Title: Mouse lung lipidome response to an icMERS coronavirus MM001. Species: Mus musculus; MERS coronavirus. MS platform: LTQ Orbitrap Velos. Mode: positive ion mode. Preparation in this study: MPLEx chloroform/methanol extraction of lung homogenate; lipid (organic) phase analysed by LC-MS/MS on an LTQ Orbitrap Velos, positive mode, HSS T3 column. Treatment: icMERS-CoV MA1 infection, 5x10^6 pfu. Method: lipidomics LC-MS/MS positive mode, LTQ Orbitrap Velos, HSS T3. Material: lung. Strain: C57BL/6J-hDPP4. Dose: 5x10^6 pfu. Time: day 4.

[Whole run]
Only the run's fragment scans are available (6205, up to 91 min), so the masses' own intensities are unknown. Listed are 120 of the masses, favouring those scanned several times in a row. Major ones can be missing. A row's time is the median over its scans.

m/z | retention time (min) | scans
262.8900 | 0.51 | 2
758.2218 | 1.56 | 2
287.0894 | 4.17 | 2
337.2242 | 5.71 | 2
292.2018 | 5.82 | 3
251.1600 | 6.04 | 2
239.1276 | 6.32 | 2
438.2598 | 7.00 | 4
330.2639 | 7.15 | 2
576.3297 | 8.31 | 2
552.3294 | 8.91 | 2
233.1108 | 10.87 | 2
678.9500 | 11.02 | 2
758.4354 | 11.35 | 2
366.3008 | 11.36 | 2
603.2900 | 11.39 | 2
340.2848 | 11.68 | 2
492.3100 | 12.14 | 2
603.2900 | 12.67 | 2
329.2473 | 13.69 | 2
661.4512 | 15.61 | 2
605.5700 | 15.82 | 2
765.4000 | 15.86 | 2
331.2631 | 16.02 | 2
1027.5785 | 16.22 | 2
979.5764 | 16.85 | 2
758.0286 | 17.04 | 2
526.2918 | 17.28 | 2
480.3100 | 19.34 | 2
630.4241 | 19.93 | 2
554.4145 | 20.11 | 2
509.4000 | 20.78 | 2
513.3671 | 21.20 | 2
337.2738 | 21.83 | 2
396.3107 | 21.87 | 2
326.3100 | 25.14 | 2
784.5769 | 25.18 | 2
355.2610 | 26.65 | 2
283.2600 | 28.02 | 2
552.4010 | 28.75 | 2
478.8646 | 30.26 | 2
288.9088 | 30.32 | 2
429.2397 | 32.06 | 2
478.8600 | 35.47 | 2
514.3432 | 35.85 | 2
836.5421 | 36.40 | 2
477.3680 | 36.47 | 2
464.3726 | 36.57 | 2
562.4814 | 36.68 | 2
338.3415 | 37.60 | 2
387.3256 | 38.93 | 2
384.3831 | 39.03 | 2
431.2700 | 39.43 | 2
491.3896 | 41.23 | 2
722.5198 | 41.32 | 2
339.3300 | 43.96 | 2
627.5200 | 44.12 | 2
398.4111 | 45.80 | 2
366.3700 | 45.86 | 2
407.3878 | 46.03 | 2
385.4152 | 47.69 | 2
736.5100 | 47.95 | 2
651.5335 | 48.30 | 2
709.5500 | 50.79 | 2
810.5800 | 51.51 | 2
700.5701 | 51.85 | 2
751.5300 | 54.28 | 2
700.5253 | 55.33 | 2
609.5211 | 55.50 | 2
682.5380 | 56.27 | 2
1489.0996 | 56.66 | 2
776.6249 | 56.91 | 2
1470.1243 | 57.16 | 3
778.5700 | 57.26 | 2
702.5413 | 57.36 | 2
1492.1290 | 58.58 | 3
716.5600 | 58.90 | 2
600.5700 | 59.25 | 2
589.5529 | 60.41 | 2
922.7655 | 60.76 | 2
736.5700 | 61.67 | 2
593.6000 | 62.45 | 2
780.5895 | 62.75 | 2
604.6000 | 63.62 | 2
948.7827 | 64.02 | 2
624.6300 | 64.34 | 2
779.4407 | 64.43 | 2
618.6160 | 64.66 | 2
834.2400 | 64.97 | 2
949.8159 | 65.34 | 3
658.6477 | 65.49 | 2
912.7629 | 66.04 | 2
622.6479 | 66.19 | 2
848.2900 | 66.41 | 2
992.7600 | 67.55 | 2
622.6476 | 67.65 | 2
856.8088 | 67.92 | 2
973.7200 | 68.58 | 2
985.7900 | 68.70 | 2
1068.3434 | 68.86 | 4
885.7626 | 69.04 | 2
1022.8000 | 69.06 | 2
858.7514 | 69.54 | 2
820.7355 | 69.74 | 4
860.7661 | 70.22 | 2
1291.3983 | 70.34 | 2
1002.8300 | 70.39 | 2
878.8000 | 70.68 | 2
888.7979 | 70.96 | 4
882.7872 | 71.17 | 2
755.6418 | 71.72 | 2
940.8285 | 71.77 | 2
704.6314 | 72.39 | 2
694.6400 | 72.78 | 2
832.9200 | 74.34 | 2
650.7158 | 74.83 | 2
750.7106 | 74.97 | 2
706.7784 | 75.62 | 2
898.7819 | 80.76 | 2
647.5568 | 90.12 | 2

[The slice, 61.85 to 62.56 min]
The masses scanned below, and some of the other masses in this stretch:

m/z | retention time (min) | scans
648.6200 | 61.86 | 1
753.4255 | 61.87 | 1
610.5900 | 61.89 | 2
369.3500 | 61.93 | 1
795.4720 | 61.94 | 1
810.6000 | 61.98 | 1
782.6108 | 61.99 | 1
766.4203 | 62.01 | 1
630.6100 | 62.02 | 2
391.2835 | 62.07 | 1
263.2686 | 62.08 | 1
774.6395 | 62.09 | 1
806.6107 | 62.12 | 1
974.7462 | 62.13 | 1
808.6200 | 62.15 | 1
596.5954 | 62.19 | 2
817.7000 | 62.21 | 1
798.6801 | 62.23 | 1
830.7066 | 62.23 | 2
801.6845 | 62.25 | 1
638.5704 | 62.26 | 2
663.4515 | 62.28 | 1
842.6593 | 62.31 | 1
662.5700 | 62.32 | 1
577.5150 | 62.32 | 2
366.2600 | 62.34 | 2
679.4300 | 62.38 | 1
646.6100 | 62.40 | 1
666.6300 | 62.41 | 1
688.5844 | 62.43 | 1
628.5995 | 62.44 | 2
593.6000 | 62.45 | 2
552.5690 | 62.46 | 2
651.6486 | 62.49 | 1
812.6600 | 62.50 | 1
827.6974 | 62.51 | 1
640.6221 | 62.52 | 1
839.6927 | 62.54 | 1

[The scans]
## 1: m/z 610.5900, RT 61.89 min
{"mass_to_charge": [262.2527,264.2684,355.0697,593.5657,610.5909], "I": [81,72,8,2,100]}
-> Best ion formula, uncertain: C42H76NO+. (p = 0.60).
Annotated peaks:
- 262.2527 = C18H32N+
- 264.2684 = C18H34N+
- 610.5909 = precursor

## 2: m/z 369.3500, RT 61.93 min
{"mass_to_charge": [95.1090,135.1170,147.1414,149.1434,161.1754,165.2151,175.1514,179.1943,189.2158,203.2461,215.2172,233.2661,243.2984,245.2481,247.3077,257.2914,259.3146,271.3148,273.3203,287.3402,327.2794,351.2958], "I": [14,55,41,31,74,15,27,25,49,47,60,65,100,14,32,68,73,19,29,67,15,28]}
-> Best ion formula, uncertain: C27H45+. A better scan would help confirm this. Much of the strong signal is not assigned to this ion.

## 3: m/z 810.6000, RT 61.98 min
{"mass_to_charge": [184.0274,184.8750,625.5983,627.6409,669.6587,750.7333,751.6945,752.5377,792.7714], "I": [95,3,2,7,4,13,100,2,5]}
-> Composition C46H85NO8P+; not identified further.

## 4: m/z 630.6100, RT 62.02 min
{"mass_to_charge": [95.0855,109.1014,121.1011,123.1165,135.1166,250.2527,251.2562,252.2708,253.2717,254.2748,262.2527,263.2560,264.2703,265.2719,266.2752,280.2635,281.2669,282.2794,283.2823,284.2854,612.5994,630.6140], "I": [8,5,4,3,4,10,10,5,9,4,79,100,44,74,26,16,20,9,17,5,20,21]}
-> Mass differences fit H2O to 612.5994. Fragments with one fitting formula: 109.1014 C8H13+, 95.0855 C7H11+.

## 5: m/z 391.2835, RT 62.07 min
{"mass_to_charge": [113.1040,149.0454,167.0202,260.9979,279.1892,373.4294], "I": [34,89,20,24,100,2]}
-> Reads as siloxane background ion. (p = 0.95)

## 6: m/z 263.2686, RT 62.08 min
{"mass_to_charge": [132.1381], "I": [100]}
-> Best ion formula, uncertain: C14H35N2O2+. (p = 0.74).
Annotated peaks:
- 132.1381 = C7H18NO+

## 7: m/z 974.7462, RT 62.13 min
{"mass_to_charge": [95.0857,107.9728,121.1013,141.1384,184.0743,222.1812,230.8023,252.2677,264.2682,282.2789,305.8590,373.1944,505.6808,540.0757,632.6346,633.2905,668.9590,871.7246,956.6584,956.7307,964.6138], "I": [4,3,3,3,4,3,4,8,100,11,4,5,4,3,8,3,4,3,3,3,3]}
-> C54H104NO13+; most likely C54H103NO13 as [M+H]+. No structure assigned. (p = 0.96). Likely class: Sphingolipids.
Annotated peaks:
- 95.0857 = C7H11+
- 252.2677 = C17H34N+
- 264.2682 = C18H34N+
- 282.2789 = C18H36NO+
- 373.1944 = C29H25+
- 632.6346 = C42H82NO2+

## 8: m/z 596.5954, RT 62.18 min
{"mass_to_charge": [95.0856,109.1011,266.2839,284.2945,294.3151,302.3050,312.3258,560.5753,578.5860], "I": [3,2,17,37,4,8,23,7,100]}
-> Lipid Cer 38:0;O2 (C38H77NO3, [M+H]+), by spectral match. Belongs to ceramide.
Annotated peaks:
- 95.0856 = C7H11+
- 109.1011 = C8H13+
- 266.2839 = C18H36N+
- 284.2945 = C18H38NO+
- 294.3151 = C20H40N+
- 302.3050 = C18H40NO2+
- 312.3258 = C20H42NO+
- 560.5753 = C38H74NO+ loss of 2 H2O
- 578.5860 = C38H76NO2+ loss of H2O

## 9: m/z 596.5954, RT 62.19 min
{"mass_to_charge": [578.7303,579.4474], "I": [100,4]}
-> Composition C38H78NO3+; not identified further. A better scan would help confirm this. Much of the strong signal is not assigned to this ion.

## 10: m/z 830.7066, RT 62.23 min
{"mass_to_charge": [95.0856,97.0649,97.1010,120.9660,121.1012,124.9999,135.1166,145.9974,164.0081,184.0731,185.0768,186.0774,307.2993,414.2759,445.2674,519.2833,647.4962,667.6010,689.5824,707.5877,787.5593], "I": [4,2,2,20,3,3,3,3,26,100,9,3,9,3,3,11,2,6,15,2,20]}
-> A weak lead: SM 42:2;O2, C47H93N2O6P, [M+NH4]+. Another ion of the same compound would help confirm this. (p = 0.65).
Annotated peaks:
- 95.0856 = C7H11+
- 184.0731 = C5H15NO4P+
- 307.2993 = C21H39O+
- 689.5824 = C40H82O6P+

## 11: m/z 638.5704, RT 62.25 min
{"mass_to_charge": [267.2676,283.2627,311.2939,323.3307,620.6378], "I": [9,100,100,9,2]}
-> C39H76NO5+; most likely C39H72O5 as [M+NH4]+. No structure assigned. (p = 0.97). Likely class: Glycerolipids.
Annotated peaks:
- 267.2676 = C18H35O+
- 283.2627 = C18H35O2+
- 311.2939 = C20H39O2+
- 323.3307 = C22H43O+

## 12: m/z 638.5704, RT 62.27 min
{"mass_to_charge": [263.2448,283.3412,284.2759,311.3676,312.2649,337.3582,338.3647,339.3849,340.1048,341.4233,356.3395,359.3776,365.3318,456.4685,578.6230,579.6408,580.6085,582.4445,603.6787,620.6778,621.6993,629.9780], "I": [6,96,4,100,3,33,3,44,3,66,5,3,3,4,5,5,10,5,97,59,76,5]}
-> Best ion formula, uncertain: C39H76NO5+.

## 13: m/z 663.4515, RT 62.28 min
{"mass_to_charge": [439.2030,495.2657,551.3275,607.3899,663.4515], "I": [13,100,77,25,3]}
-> [M+H]+ of C42H63O4P, probably Tris(2,4-di-tert-butylphenyl)phosphate, CC(C)(C)c1ccc(OP(=O)(Oc2ccc(C(C)(C)C)cc2C(C)(C)C)Oc2ccc(C(C)(C)C)cc2C(C)(C)C)c(C(C)(C)C)c1. (p = 0.80). Likely class: Organic phosphoric acids and derivatives.
Annotated peaks:
- 439.2030 = C26H32O4P+
- 495.2657 = C30H40O4P+
- 551.3275 = C34H48O4P+
- 607.3899 = C38H56O4P+ loss of C4H8
- 663.4515 = precursor
Possible structures for C42H63O4P [M+H]+ (probability):
- Tris(2,4-di-tert-butylphenyl)phosphate, CC(C)(C)c1ccc(OP(=O)(Oc2ccc(C(C)(C)C)cc2C(C)(C)C)Oc2ccc(C(C)(C)C)cc2C(C)(C)C)c(C(C)(C)C)c1, p=0.80
- tris(3,5-ditert-butylphenyl) phosphate, CC(C)(C)c1cc(OP(=O)(Oc2cc(C(C)(C)C)cc(C(C)(C)C)c2)Oc2cc(C(C)(C)C)cc(C(C)(C)C)c2)cc(C(C)(C)C)c1, p=0.04
- other, p=0.16

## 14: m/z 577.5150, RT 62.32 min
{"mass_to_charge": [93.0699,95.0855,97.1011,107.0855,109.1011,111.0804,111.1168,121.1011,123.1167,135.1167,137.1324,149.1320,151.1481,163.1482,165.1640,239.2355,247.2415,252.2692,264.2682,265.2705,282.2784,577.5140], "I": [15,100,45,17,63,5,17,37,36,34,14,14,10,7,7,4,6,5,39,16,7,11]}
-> Composition C37H69O4+; not identified further. (p = 1.00). Likely class: Glycerolipids.
Annotated peaks:
- 93.0699 = C7H9+
- 95.0855 = C7H11+
- 97.1011 = C7H13+
- 107.0855 = C8H11+
- 109.1011 = C8H13+
- 111.0804 = C7H11O+
- 111.1168 = C8H15+
- 121.1011 = C9H13+
- 123.1167 = C9H15+
- 135.1167 = C10H15+
- 137.1324 = C10H17+
- 149.1320 = C11H17+
- 151.1481 = C11H19+
- 163.1482 = C12H19+
- 165.1640 = C12H21+
- 239.2355 = C16H31O+
- 247.2415 = C18H31+
- 577.5140 = precursor

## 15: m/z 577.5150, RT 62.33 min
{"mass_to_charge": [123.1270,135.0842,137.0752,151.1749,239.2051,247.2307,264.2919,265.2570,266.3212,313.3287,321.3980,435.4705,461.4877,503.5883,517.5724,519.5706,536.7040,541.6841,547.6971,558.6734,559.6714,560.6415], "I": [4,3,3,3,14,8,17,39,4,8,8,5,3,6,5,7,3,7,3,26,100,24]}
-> Composition C37H69O4+; not identified further. A better scan would help confirm this.

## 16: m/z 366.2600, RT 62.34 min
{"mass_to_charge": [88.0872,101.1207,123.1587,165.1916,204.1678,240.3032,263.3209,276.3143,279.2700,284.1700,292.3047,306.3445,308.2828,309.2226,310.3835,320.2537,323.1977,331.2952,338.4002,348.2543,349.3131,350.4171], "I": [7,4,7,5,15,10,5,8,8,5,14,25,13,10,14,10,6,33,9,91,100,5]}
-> Mass differences fit CH2O2 to 320.2537. Fragments with one fitting formula: 88.0872 C3H10N3+.

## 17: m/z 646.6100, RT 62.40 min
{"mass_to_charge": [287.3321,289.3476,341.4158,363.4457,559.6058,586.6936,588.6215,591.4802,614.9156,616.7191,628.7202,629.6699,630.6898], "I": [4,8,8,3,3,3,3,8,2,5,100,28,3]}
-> Best ion formula, uncertain: C42H80NO3+. Another ion of the same compound would help confirm this. Much of the strong signal is not assigned to this ion.

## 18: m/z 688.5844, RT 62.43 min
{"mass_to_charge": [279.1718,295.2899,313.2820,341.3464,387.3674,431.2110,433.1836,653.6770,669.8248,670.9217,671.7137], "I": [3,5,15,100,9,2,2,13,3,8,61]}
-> Best ion formula, uncertain: C43H78NO5+. A better scan would help confirm this. Much of the strong signal is not assigned to this ion.

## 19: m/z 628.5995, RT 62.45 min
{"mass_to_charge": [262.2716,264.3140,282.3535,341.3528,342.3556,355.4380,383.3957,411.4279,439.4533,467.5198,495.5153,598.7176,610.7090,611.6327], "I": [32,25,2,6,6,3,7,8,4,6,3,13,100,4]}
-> Composition C42H78NO2+; not identified further. A better scan would help confirm this. Much of the strong signal is not assigned to this ion.

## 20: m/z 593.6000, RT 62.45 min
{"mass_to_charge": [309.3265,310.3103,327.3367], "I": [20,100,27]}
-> [M+H]+ of C38H76N2O2; probably CCCCCCCCCCCCCCCCCC(=O)NCCNC(=O)CCCCCCCCCCCCCCCCC or a near isomer. (p = 0.75). Likely class: Fatty Acyls.
Annotated peaks:
- 309.3265 = C20H41N2+
- 310.3103 = C20H40NO+
- 327.3367 = C20H43N2O+

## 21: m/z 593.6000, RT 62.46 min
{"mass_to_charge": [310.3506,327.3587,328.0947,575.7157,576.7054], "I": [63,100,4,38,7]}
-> Composition C38H77N2O2+; not identified further. A better scan would help confirm this. Much of the strong signal is not assigned to this ion.

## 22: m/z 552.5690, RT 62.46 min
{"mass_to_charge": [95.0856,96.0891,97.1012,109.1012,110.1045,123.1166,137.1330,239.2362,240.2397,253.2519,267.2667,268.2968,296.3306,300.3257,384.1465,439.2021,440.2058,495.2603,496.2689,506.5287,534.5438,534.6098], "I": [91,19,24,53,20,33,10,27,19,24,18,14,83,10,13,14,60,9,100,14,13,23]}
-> Best ion formula, uncertain: C36H74NO2+. A better scan would help confirm this. (p = 0.77).
Annotated peaks:
- 95.0856 = C7H11+
- 97.1012 = C7H13+
- 109.1012 = C8H13+
- 123.1166 = C9H15+
- 137.1330 = C10H17+
- 239.2362 = C16H31O+
- 253.2519 = C17H33O+
- 267.2667 = C18H35O+
- 296.3306 = C20H42N+
- 300.3257 = C19H42NO+
- 506.5287 = C34H68NO+ loss of C2H6O

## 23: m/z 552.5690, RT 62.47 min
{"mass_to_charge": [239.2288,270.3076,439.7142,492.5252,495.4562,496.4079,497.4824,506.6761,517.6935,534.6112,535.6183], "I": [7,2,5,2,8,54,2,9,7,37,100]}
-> Best ion formula, uncertain: C36H74NO2+. A better scan would help confirm this.

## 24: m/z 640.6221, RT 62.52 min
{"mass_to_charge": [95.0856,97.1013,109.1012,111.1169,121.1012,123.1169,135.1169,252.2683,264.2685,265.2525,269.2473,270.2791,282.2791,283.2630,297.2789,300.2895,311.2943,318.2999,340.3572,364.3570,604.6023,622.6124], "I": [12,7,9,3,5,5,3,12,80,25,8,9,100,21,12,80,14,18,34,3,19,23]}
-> Probably Cer 40:0;O3, C40H81NO4, as [M+H]+. (p = 0.74).
Annotated peaks:
- 95.0856 = C7H11+
- 97.1013 = C7H13+
- 109.1012 = C8H13+
- 121.1012 = C9H13+
- 123.1169 = C9H15+
- 252.2683 = C17H34N+
- 264.2685 = C18H34N+
- 265.2525 = C18H33O+
- 269.2473 = C17H33O2+
- 270.2791 = C17H36NO+
- 282.2791 = C18H36NO+
- 283.2630 = C18H35O2+
- 297.2789 = C19H37O2+
- 300.2895 = C18H38NO2+
- 311.2943 = C20H39O2+
- 318.2999 = C18H40NO3+
- 340.3572 = C22H46NO+
- 604.6023 = C40H78NO2+ loss of 2 H2O
- 622.6124 = C40H80NO3+ loss of H2O

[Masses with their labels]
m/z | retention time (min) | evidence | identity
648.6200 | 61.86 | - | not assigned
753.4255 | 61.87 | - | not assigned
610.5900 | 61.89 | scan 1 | tentatively C42H76NO+
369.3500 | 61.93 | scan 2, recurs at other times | tentatively C27H45+ (the spectrum may be mixed) (perhaps background, or a peak's tail)
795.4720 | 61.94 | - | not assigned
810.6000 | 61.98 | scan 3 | probably C46H85NO8P+
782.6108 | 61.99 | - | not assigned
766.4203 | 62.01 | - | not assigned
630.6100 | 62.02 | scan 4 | not assigned
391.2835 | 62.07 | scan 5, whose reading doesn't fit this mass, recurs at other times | not assigned (perhaps background, or a peak's tail)
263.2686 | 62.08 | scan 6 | tentatively C14H35N2O2+
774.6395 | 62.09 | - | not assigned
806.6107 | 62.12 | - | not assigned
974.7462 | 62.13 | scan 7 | probably C54H103NO13 [M+H]+
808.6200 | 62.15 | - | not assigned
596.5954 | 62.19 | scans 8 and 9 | putatively Cer 38:0;O2, C38H77NO3 [M+H]+
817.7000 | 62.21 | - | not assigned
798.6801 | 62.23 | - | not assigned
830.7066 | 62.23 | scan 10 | tentatively SM 42:2;O2, C47H93N2O6P [M+NH4]+
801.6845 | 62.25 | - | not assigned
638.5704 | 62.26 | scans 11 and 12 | probably C39H72O5 [M+NH4]+
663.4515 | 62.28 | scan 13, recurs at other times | likely Tris(2,4-di-tert-butylphenyl)phosphate, C42H63O4P [M+H]+, usually a lab contaminant (perhaps background, or a peak's tail)
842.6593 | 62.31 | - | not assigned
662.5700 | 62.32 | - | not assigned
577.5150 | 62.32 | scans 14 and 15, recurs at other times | C37H69O4+ (perhaps background, or a peak's tail)
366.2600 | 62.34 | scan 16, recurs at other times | not assigned (perhaps background, or a peak's tail)
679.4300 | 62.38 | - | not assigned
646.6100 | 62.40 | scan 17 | tentatively C42H80NO3+ (the spectrum may be mixed)
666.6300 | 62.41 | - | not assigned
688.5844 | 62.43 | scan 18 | tentatively C43H78NO5+ (the spectrum may be mixed)
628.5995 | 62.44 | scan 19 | probably C42H78NO2+ (the spectrum may be mixed)
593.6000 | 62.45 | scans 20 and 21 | likely CCCCCCCCCCCCCCCCCC(=O)NCCNC(=O)CCCCCCCCCCCCCCCCC or an isomer, C38H76N2O2 [M+H]+, usually a lab contaminant
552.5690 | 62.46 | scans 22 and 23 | tentatively C36H74NO2+
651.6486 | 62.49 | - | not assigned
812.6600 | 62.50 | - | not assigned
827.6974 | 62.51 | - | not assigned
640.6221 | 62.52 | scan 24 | likely Cer 40:0;O3, C40H81NO4 [M+H]+
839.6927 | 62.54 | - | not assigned